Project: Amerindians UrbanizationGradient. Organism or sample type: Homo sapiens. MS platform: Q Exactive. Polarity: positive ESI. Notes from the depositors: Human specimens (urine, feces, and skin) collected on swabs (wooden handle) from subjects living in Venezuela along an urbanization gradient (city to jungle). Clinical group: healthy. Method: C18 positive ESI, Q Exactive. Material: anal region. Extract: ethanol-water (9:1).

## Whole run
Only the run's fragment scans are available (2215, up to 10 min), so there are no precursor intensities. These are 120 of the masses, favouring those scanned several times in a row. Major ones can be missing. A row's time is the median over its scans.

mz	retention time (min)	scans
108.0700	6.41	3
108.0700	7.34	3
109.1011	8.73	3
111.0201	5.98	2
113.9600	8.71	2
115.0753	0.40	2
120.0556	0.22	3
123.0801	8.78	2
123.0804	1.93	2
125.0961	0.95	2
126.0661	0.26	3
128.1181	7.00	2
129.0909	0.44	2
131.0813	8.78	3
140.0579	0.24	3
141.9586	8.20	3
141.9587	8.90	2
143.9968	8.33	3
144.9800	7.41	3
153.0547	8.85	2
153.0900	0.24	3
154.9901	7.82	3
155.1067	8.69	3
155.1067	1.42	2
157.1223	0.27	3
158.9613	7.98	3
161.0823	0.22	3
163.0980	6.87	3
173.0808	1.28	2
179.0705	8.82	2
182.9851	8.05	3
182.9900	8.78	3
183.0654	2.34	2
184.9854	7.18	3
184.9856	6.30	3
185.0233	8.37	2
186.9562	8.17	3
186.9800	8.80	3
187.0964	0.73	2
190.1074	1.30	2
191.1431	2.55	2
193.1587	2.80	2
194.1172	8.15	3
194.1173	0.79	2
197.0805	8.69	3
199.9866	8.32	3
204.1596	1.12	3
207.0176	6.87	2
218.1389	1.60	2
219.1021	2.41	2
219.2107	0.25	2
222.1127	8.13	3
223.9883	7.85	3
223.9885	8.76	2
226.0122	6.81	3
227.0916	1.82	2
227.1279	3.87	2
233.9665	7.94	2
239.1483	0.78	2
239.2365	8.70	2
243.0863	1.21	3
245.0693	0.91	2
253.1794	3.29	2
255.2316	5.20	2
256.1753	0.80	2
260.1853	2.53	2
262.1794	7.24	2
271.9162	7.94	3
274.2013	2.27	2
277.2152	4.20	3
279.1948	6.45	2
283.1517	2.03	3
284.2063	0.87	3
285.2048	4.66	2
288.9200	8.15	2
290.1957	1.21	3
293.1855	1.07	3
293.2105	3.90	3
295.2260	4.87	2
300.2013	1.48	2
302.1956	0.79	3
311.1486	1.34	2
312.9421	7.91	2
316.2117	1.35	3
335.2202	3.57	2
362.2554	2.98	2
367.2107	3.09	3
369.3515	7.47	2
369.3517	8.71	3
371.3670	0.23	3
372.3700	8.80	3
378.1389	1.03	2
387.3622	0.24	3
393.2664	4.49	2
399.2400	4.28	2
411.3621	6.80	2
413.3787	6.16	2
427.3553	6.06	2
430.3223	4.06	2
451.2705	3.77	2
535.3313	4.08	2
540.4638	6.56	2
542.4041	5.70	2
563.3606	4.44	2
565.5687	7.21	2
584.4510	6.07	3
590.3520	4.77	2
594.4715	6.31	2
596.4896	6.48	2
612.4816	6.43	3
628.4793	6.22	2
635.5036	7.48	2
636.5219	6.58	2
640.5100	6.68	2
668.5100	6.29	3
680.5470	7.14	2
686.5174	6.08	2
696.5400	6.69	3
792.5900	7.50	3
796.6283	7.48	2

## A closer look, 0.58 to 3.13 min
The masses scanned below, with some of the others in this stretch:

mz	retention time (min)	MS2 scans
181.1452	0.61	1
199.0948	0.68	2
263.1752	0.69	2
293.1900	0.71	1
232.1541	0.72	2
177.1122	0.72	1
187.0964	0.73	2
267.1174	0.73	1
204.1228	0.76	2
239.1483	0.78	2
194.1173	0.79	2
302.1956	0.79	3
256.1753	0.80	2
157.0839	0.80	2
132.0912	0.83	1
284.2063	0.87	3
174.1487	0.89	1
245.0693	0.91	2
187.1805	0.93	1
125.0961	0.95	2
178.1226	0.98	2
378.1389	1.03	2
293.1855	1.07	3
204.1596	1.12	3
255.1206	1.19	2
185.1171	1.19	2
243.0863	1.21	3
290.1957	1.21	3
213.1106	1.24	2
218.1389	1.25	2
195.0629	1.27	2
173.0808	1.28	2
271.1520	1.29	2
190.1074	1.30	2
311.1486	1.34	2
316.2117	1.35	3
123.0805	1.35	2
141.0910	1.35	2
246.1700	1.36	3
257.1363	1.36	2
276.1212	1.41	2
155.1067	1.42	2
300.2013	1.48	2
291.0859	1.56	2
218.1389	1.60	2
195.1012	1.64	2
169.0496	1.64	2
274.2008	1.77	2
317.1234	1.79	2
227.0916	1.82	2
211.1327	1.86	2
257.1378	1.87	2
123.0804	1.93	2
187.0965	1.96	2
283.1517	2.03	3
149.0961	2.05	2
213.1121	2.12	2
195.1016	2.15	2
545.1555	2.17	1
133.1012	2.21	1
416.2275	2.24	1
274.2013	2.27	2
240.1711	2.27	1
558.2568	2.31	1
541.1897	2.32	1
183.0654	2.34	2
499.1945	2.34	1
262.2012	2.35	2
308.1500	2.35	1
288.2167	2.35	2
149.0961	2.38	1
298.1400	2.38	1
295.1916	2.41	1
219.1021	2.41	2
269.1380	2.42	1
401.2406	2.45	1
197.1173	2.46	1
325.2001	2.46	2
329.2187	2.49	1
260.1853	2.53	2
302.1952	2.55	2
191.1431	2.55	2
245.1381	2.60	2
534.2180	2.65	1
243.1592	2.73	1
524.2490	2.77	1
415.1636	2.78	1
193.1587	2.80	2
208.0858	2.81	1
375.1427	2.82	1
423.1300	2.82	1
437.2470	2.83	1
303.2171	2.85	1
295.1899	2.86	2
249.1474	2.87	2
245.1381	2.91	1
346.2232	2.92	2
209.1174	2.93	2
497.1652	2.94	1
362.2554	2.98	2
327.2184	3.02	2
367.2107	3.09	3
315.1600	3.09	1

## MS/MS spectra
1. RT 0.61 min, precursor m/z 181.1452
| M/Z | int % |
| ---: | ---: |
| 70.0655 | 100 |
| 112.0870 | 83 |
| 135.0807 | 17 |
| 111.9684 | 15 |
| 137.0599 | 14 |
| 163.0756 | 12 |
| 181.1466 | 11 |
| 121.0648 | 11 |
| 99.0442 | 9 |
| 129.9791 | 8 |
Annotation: Best ion formula, uncertain: C9H17N4+. This spectrum alone may not be enough to confirm it. Estimated probability 0.84.
Peaks: 181.1466 precursor | 112.0870 C5H10N3+ (C4H7N lost) | 70.0655 C4H8N+

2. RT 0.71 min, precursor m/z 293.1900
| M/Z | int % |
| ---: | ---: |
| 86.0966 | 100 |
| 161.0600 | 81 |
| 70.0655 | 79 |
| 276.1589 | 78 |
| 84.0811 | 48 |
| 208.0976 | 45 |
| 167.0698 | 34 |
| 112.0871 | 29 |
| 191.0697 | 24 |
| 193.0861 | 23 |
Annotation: Fragments with one fitting formula: 86.0966 C5H12N+, 84.0811 C5H10N+, 70.0655 C4H8N+.

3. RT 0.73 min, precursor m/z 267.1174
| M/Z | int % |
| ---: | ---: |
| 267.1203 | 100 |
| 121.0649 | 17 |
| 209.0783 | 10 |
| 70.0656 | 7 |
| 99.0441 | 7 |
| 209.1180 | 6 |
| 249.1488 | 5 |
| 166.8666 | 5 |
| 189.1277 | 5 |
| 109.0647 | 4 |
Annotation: Fragments with one fitting formula: 121.0649 C8H9O+, 99.0441 C5H7O2+, 70.0656 C4H8N+.

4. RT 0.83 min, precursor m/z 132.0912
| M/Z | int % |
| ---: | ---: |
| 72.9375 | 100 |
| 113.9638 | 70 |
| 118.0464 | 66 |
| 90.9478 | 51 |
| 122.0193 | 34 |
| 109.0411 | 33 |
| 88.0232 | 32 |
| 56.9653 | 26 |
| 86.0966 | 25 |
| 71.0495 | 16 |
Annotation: Fragments with one fitting formula: 86.0966 C5H12N+, 71.0495 C4H7O+.

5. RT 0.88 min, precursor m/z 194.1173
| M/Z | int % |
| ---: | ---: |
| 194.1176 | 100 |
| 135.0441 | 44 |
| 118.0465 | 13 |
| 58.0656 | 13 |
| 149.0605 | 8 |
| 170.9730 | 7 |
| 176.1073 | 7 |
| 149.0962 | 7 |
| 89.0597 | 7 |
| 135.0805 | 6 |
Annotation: Ion formula C11H16NO2+; adduct and structure open. Estimated probability 0.99.
Peaks: 194.1176 precursor | 176.1073 C11H14NO+ (H2O lost) | 149.0962 C10H13O+ (CH3NO lost) | 149.0605 C9H9O2+ (C2H7N lost) | 135.0805 C9H11O+ (C2H5NO lost) | 135.0441 C8H7O2+ (C3H9N lost)

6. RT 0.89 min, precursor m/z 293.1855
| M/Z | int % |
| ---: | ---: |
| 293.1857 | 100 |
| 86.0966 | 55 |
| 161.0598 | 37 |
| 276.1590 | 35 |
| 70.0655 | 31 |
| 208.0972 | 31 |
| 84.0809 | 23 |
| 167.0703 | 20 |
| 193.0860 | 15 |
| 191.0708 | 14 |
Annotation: Ion formula C16H25N2O3+; adduct and structure open. Estimated probability 0.93.
Peaks: 293.1857 precursor | 276.1590 C16H22NO3+ (NH3 lost) | 208.0972 C11H14NO3+ (C5H11N lost) | 193.0860 C11H13O3+ | 191.0708 C11H11O3+ | 167.0703 C9H11O3+ | 161.0598 C10H9O2+ | 86.0966 C5H12N+ | 84.0809 C5H10N+ | 70.0655 C4H8N+

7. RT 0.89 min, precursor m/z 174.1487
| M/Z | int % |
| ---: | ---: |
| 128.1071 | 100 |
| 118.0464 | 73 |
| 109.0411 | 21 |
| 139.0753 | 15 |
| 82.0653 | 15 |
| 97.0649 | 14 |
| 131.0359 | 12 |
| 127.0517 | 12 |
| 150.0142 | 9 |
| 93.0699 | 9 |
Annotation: Likely formula C9H19NO2 ([M+H]+, ion C9H20NO2+). Some main peaks are unassigned, so the spectrum may be mixed.

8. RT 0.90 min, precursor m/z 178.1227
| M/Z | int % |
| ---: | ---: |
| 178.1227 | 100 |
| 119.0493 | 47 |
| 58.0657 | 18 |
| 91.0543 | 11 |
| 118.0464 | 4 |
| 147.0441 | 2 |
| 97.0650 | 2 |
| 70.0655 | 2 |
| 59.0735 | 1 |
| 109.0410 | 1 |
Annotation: Ion formula C11H16NO+; adduct and structure open. Estimated probability 1.00.
Peaks: 178.1227 precursor | 119.0493 C8H7O+ (C3H9N lost) | 91.0543 C7H7+ (C4H9NO lost) | 58.0657 C3H8N+
Candidates for C11H16NO [M]+, with the chance of each: (3-formylphenyl)methyl-trimethylazanium, C[N+](C)(C)Cc1cccc(C=O)c1: 30% | (2-formylphenyl)methyl-trimethylazanium, C[N+](C)(C)Cc1ccccc1C=O: 27% | trimethyl(phenacyl)azanium, C[N+](C)(C)CC(=O)c1ccccc1: 16% | (4-formylphenyl)methyl-trimethylazanium, C[N+](C)(C)Cc1ccc(C=O)cc1: 4% | not listed: 23%

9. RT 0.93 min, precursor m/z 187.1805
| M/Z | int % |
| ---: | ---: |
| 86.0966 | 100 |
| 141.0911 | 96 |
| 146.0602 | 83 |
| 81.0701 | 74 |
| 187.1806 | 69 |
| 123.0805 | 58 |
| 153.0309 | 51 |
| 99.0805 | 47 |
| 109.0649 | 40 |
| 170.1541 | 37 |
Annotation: Likely formula C10H22N2O ([M+H]+, ion C10H23N2O+). Some main peaks are unassigned, so the spectrum may be mixed.

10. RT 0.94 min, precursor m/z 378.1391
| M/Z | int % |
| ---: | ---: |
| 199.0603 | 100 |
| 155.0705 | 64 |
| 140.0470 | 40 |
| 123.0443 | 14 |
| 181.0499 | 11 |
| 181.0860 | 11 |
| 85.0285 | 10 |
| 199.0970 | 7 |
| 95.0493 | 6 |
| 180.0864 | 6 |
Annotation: [M+NH4]+ of C15H20O10: Glucosyringic acid, COc1cc(C(=O)O)cc(OC)c1OC1OC(CO)C(O)C(O)C1O, or an isomer much like it. Estimated probability 0.93. Likely class: Tannins.
Peaks: 199.0970 C10H15O4+ | 199.0603 C9H11O5+ | 181.0860 C10H13O3+ | 181.0499 C9H9O4+ | 180.0864 C6H14NO5+ | 155.0705 C8H11O3+ | 140.0470 C7H8O3+• | 123.0443 C7H7O2+ | 95.0493 C6H7O+ | 85.0285 C4H5O2+
Candidates for C15H20O10 [M+NH4]+, with the chance of each: Glucosyringic acid, COc1cc(C(=O)O)cc(OC)c1OC1OC(CO)C(O)C(O)C1O: 40% | Benzoic acid + 1O, 2MeO, O-Hex, COc1cc(C(=O)OC2OC(CO)C(O)C(O)C2O)cc(OC)c1O: 12% | not listed: 48%

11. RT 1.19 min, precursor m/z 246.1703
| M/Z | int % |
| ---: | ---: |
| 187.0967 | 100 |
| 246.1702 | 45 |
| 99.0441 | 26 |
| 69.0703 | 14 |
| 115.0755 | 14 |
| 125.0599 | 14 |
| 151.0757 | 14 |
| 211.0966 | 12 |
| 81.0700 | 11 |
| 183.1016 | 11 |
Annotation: Ion formula C12H24NO4+; adduct and structure open. Estimated probability 0.99.
Peaks: 246.1702 precursor | 187.0967 C9H15O4+ (C3H9N lost) | 183.1016 C10H15O3+ | 151.0757 C9H11O2+ | 125.0599 C7H9O2+ | 115.0755 C6H11O2+ | 99.0441 C5H7O2+ | 81.0700 C6H9+ | 69.0703 C5H9+

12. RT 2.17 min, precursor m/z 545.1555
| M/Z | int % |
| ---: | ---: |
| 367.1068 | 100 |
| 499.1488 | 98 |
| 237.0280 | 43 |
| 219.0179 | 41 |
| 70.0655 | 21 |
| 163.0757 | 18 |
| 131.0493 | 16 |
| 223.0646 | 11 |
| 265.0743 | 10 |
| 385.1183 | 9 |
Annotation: Precursor loses CH2O2 to 499.1488. Fragments with one fitting formula: 70.0655 C4H8N+.

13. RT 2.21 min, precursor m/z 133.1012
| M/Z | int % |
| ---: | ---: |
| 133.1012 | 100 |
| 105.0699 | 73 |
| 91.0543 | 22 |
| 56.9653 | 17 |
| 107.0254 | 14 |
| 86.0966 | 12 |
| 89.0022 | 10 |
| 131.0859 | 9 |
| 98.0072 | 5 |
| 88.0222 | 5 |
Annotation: Precursor loses C2H4 to 105.0699, C3H6 to 91.0543. Fragments with one fitting formula: 131.0859 C10H11+, 105.0699 C8H9+, 91.0543 C7H7+.

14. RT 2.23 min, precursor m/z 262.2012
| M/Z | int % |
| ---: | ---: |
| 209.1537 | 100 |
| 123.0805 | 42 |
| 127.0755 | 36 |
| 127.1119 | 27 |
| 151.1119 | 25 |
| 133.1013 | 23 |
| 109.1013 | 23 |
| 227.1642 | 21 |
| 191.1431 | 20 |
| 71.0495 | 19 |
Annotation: Likely formula C13H24O4 ([M+NH4]+, ion C13H28NO4+). Estimated probability 0.90.
Peaks: 227.1642 C13H23O3+ (H2O + NH3 lost) | 209.1537 C13H21O2+ (2 H2O + NH3 lost) | 191.1431 C13H19O+ | 151.1119 C10H15O+ | 127.1119 C8H15O+ | 127.0755 C7H11O2+ | 109.1013 C8H13+ | 71.0495 C4H7O+

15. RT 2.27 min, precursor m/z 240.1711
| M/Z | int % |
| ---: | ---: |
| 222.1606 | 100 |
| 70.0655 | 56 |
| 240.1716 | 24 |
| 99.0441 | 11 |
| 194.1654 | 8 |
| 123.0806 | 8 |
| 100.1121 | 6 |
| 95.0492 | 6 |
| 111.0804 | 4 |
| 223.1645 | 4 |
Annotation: Likely formula C12H21N3O2 ([M+H]+, ion C12H22N3O2+). Estimated probability 0.85.
Peaks: 240.1716 precursor | 222.1606 C12H20N3O+ (H2O lost) | 194.1654 C11H20N3+ (CH2O2 lost) | 111.0804 C7H11O+ | 100.1121 C6H14N+ | 99.0441 C5H7O2+ | 95.0492 C6H7O+ | 70.0655 C4H8N+

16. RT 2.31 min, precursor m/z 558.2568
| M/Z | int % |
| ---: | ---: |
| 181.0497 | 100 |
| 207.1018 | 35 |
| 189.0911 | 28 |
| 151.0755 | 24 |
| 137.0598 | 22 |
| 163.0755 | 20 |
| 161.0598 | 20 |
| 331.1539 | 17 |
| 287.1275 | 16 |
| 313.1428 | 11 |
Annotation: Likely formula C26H36O12 ([M+NH4]+, ion C26H40NO12+). Estimated probability 0.96.
Peaks: 331.1539 C19H23O5+ | 287.1275 C17H19O4+ | 207.1018 C12H15O3+ | 189.0911 C12H13O2+ | 181.0497 C9H9O4+ | 163.0755 C10H11O2+ | 161.0598 C10H9O2+ | 151.0755 C9H11O2+ | 137.0598 C8H9O2+

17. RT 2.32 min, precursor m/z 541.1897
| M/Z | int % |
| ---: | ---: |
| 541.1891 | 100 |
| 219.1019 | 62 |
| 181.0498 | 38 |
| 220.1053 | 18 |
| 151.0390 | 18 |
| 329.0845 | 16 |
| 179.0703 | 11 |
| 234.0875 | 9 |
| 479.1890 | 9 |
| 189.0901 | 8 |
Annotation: Likely formula C23H34O13 ([M+Na]+, ion C23H34NaO13+). Estimated probability 0.97.
Peaks: 541.1891 precursor | 479.1890 C22H32NaO10+ (CH2O3 lost) | 329.0845 C12H18NaO9+ | 234.0875 C11H15NaO4+• | 219.1019 C13H15O3+ | 181.0498 C9H9O4+ | 179.0703 C10H11O3+ | 151.0390 C8H7O3+

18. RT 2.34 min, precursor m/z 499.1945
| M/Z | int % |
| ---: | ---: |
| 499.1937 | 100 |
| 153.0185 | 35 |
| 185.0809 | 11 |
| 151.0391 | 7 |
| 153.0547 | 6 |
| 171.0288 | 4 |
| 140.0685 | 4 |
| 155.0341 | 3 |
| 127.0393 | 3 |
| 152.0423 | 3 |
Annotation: Likely formula C25H32O9 ([M+Na]+, ion C25H32NaO9+). This scan alone may not settle the call. Estimated probability 0.83.
Peaks: 499.1937 precursor | 185.0809 C9H13O4+ | 171.0288 C7H7O5+ | 155.0341 C7H7O4+ | 153.0547 C8H9O3+ | 153.0185 C7H5O4+ | 151.0391 C8H7O3+ | 127.0393 C6H7O3+

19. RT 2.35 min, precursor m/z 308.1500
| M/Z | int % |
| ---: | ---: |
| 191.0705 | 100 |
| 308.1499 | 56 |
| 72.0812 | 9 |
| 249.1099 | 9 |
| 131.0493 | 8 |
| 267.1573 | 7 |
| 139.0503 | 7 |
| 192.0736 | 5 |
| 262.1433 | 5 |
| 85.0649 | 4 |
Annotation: Best ion formula, uncertain: C16H22NO5+. Estimated probability 0.51.
Peaks: 308.1499 precursor | 262.1433 C15H20NO3+ (CH2O2 lost) | 191.0705 C11H11O3+ | 131.0493 C9H7O+ | 72.0812 C4H10N+

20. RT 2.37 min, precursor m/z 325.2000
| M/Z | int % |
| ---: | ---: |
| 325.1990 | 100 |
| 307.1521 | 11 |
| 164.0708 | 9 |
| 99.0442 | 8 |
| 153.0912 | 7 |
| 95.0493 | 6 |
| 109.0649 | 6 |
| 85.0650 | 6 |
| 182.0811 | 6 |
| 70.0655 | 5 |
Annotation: Fragments with one fitting formula: 109.0649 C7H9O+, 99.0442 C5H7O2+, 95.0493 C6H7O+, 85.0650 C5H9O+, 70.0655 C4H8N+.

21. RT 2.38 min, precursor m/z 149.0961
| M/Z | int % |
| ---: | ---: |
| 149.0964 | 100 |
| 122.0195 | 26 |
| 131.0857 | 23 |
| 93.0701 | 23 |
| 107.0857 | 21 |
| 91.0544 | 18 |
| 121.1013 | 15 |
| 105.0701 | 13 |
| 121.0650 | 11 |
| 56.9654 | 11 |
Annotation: Ion formula C10H13O+; adduct and structure open. Possibly formed in the source. Estimated probability 1.00.
Peaks: 149.0964 precursor | 131.0857 C10H11+ (H2O lost) | 121.0650 C8H9O+ (C2H4 lost) | 107.0857 C8H11+ (C2H2O lost) | 105.0701 C8H9+ (C2H4O lost) | 93.0701 C7H9+ (C3H4O lost) | 91.0544 C7H7+ (C3H6O lost)

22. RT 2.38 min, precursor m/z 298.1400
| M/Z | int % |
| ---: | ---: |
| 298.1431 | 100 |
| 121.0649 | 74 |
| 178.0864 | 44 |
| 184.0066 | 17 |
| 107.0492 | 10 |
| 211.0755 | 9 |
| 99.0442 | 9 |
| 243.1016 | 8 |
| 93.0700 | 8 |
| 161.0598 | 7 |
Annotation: Fragments with one fitting formula: 121.0649 C8H9O+, 107.0492 C7H7O+, 99.0442 C5H7O2+, 93.0700 C7H9+. Tentative formulas, best first: C13H20N3O5+, score 0.21.

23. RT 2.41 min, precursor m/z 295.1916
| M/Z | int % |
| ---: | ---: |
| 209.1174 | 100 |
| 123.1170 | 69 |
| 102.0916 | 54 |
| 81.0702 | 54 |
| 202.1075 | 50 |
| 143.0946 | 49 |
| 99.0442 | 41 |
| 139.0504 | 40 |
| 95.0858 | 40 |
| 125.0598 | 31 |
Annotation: Fragments with one fitting formula: 123.1170 C9H15+, 102.0916 C5H12NO+, 99.0442 C5H7O2+, 95.0858 C7H11+, 81.0702 C6H9+.

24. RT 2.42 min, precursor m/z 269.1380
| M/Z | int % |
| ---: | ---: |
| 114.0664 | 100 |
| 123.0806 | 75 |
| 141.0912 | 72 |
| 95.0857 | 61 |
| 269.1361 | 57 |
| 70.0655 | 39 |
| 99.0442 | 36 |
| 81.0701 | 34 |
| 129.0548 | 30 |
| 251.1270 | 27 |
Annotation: Precursor loses H2O to 251.1270. Fragments with one fitting formula: 141.0912 C8H13O2+, 129.0548 C6H9O3+, 99.0442 C5H7O2+, 95.0857 C7H11+, 81.0701 C6H9+, 70.0655 C4H8N+.

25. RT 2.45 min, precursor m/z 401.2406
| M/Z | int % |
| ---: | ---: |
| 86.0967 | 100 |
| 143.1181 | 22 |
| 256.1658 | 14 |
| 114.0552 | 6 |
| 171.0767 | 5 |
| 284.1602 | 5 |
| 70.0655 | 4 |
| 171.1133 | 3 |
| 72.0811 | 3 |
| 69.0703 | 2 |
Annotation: Likely formula C18H32N4O6 ([M+H]+, ion C18H33N4O6+). Estimated probability 1.00.
Peaks: 284.1602 C13H22N3O4+ | 256.1658 C12H22N3O3+ | 171.0767 C7H11N2O3+ | 143.1181 C7H15N2O+ | 114.0552 C5H8NO2+ | 86.0967 C5H12N+

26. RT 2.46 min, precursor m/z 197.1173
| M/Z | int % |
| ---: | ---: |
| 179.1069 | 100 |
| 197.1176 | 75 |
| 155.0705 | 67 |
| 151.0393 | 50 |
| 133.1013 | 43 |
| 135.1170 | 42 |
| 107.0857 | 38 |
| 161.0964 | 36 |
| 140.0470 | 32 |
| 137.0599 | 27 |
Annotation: Best ion formula, uncertain: C11H17O3+. Estimated probability 0.83.
Peaks: 197.1176 precursor | 179.1069 C11H15O2+ (H2O lost) | 161.0964 C11H13O+ (2 H2O lost) | 155.0705 C8H11O3+ (C3H6 lost) | 140.0470 C7H8O3+• | 137.0599 C8H9O2+ (C3H8O lost) | 135.1170 C10H15+ (CH2O3 lost) | 107.0857 C8H11+ (C3H6O3 lost)
Candidates for C11H16O3 [M+H]+, with the chance of each: Loliolide, CC1(C)CC(O)CC2(C)OC(=O)C=C12: 10% | not listed: 90%

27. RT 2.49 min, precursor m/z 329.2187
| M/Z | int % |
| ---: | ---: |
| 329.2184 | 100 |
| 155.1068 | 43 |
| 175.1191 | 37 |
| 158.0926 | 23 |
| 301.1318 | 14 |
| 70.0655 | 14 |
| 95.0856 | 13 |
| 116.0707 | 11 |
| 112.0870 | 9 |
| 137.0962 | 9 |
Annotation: Likely formula C15H28N4O4 ([M+H]+, ion C15H29N4O4+). Estimated probability 0.98. Likely class: Carboxylic acids and derivatives.
Peaks: 329.2184 precursor | 175.1191 C6H15N4O2+ | 158.0926 C6H12N3O2+ | 155.1068 C9H15O2+ | 137.0962 C9H13O+ | 116.0707 C5H10NO2+ | 112.0870 C5H10N3+ | 95.0856 C7H11+ | 70.0655 C4H8N+

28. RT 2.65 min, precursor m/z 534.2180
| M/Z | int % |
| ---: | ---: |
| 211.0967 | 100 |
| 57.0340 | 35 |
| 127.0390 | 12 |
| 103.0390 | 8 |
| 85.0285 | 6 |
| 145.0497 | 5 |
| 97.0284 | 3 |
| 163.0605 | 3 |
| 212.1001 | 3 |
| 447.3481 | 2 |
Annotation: Likely formula C23H32O13 ([M+NH4]+, ion C23H36NO13+). Estimated probability 0.89.
Peaks: 211.0967 C11H15O4+ | 145.0497 C6H9O4+ | 127.0390 C6H7O3+ | 103.0390 C4H7O3+ | 85.0285 C4H5O2+ | 57.0340 C3H5O+

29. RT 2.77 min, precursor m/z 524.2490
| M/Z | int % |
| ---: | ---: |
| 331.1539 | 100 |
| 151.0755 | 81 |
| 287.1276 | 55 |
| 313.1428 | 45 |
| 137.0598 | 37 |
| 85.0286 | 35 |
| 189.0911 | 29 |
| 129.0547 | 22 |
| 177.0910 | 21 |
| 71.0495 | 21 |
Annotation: Level 3: C26H34O10 | [M+NH4]+ | Icariside E4 or isomer | O(C)c1cc(CCCO)cc2c1OC(c1ccc(OC3OC(C)C(O)C(O)C3O)c(OC)c1)C2CO.
Peaks: 331.1539 C19H23O5+ | 313.1428 C19H21O4+ | 287.1276 C17H19O4+ | 189.0911 C12H13O2+ | 177.0910 C11H13O2+ | 151.0755 C9H11O2+ | 137.0598 C8H9O2+ | 129.0547 C6H9O3+ | 85.0286 C4H5O2+ | 71.0495 C4H7O+

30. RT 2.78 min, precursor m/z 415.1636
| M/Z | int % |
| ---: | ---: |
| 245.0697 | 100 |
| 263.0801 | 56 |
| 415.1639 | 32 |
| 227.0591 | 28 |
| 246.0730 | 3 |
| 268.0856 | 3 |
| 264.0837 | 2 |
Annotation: Formula only (level 4): ion C18H20FN8O3+; adduct uncertain.
Peaks: 415.1639 precursor | 245.0697 C9H6FN8+ | 227.0591 C13H9NO3+•

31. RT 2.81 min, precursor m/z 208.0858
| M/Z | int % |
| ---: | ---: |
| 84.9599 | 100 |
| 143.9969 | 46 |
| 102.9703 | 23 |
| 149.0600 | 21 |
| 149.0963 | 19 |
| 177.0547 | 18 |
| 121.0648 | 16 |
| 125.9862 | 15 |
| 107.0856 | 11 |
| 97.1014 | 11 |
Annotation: No confident match or formula.

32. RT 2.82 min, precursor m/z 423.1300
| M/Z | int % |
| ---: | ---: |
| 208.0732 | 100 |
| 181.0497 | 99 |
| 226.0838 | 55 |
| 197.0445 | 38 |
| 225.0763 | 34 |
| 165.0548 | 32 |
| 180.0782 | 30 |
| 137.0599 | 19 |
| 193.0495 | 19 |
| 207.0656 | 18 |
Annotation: Tentative formulas, best first: C21H19N4O6+, score 0.18.

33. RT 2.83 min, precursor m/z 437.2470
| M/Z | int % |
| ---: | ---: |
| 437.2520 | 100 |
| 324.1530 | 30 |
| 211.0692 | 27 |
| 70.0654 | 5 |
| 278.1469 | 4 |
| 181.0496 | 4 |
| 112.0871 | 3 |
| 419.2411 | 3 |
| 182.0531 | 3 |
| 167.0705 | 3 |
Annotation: Fragments with one fitting formula: 70.0654 C4H8N+.

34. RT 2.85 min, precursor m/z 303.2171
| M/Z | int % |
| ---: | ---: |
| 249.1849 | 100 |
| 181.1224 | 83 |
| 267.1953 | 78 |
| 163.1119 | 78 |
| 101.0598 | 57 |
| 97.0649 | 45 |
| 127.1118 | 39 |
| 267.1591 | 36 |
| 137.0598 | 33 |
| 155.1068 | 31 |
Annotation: Precursor loses 2 H2O to 267.1953, 3 H2O to 249.1849. Fragments with one fitting formula: 101.0598 C5H9O2+, 97.0649 C6H9O+.

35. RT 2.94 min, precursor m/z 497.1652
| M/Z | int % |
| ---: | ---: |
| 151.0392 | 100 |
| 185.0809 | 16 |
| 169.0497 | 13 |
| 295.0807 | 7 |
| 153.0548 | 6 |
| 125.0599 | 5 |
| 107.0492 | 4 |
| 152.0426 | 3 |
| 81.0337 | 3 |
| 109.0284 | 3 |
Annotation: Ion formula C23H29O12+; adduct and structure open. Estimated probability 1.00.
Peaks: 295.0807 C14H15O7+ | 185.0809 C9H13O4+ | 169.0497 C8H9O4+ | 153.0548 C8H9O3+ | 151.0392 C8H7O3+ | 125.0599 C7H9O2+

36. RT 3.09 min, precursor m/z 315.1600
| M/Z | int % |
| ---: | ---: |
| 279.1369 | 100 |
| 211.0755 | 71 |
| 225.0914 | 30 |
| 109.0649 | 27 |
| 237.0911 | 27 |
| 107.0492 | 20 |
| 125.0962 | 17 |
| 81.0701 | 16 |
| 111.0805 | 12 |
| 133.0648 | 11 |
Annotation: Best ion formula, uncertain: C19H23O4+. Estimated probability 0.77.
Peaks: 279.1369 C19H19O2+ (2 H2O lost) | 237.0911 C16H13O2+ | 225.0914 C15H13O2+ (C4H10O2 lost) | 211.0755 C14H11O2+ | 133.0648 C9H9O+ | 111.0805 C7H11O+ | 109.0649 C7H9O+ | 107.0492 C7H7O+ | 81.0701 C6H9+

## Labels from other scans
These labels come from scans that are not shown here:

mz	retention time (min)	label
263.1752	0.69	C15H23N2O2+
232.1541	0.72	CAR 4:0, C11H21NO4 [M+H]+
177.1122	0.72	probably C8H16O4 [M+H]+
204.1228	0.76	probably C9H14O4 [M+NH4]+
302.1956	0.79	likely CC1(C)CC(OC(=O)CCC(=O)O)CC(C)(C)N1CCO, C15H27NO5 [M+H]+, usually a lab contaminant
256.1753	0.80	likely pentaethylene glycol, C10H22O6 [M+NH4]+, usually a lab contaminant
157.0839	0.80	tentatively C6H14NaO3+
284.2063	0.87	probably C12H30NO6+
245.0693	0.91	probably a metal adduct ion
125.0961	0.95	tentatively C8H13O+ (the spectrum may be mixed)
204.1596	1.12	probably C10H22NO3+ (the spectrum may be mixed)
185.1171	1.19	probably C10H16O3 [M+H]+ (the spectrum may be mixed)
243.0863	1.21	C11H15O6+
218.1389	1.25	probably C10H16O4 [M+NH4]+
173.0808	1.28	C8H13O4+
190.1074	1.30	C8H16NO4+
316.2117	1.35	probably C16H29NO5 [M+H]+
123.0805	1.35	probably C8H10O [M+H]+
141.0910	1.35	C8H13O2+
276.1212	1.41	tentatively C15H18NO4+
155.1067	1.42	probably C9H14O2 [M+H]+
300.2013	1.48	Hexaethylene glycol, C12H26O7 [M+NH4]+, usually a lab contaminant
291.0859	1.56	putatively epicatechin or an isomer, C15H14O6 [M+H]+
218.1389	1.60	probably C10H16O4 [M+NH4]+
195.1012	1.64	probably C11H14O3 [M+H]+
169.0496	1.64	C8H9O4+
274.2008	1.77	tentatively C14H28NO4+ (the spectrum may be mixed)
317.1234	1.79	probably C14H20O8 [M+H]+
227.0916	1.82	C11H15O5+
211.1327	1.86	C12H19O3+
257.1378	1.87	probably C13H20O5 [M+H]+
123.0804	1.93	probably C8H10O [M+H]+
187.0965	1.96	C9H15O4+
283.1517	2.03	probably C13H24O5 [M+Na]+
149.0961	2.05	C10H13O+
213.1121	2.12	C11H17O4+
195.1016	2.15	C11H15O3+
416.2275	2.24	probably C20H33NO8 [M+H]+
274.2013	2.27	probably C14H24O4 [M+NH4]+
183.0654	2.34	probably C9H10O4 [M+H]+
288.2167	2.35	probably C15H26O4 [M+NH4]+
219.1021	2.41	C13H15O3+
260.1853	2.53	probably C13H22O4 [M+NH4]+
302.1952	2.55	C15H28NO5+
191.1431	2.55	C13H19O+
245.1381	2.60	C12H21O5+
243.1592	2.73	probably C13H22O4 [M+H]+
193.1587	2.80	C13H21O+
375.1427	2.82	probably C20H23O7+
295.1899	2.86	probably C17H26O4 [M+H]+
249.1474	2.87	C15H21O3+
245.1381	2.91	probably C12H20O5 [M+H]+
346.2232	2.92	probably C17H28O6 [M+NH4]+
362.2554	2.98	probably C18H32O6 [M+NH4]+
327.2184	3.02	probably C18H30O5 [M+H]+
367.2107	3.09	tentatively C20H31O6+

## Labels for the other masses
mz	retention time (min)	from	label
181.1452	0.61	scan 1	tentatively C9H17N4+
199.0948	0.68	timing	probably [M+Na]+ of the molecule that gives 177.1122 (C8H16O4)
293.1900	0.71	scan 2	unknown
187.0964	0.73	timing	probably [M+H]+ of the molecule that gives 204.1228 (C9H14O4)
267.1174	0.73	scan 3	unknown
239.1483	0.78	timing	probably [M+H]+ of the molecule that gives 256.1753 (likely pentaethylene glycol), usually a lab contaminant
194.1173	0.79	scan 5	C11H16NO2+
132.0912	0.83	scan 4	unknown
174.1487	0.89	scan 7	probably C9H19NO2 [M+H]+ (the spectrum may be mixed)
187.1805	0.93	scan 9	probably C10H22N2O [M+H]+ (the spectrum may be mixed)
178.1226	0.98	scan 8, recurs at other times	C11H16NO+ (perhaps background, or a peak's tail)
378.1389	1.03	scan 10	Glucosyringic acid or an isomer, C15H20O10 [M+NH4]+
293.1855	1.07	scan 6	C16H25N2O3+
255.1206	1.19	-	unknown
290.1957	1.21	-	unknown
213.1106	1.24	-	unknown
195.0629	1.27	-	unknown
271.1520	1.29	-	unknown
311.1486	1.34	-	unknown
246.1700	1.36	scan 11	C12H24NO4+
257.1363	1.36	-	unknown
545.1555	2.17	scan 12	unknown
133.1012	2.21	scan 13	unknown
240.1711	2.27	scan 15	probably C12H21N3O2 [M+H]+
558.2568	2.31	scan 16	probably C26H36O12 [M+NH4]+
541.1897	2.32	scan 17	probably C23H34O13 [M+Na]+
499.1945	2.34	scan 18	probably C25H32O9 [M+Na]+
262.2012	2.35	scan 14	probably C13H24O4 [M+NH4]+
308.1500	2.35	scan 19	tentatively C16H22NO5+
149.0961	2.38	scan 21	C10H13O+
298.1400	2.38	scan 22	unknown
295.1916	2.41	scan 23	unknown
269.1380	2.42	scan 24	unknown
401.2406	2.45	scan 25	probably C18H32N4O6 [M+H]+
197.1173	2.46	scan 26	tentatively C11H17O3+
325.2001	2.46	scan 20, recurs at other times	unknown (perhaps background, or a peak's tail)
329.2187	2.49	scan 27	probably C15H28N4O4 [M+H]+
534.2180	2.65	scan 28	probably C23H32O13 [M+NH4]+
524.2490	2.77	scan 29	tentatively Icariside E4 or an isomer, C26H34O10 [M+NH4]+
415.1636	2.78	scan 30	C18H20FN8O3+
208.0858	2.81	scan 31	unknown
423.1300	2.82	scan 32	unknown
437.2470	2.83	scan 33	unknown
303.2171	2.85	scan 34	unknown
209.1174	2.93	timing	probably [M+H-2H2O]+ of the molecule that gives 245.1381 (C12H20O5)
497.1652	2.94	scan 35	C23H29O12+
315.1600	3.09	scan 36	tentatively C19H23O4+

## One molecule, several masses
- At 0.72 min, 2 masses probably come from one molecule, C8H16O4: 177.1122 [M+H]+ and 199.0948 [M+Na]+.
- At 0.76 min, 2 masses probably come from one molecule, C9H14O4: 204.1228 [M+NH4]+ and 187.0964 [M+H]+.
- At 0.80 min, 2 masses probably come from one molecule, likely pentaethylene glycol (C10H22O6), usually a lab contaminant: 256.1753 [M+NH4]+ and 239.1483 [M+H]+.
- At 2.91 min, 2 masses probably come from one molecule, C12H20O5: 245.1381 [M+H]+ and 209.1174 [M+H-2H2O]+.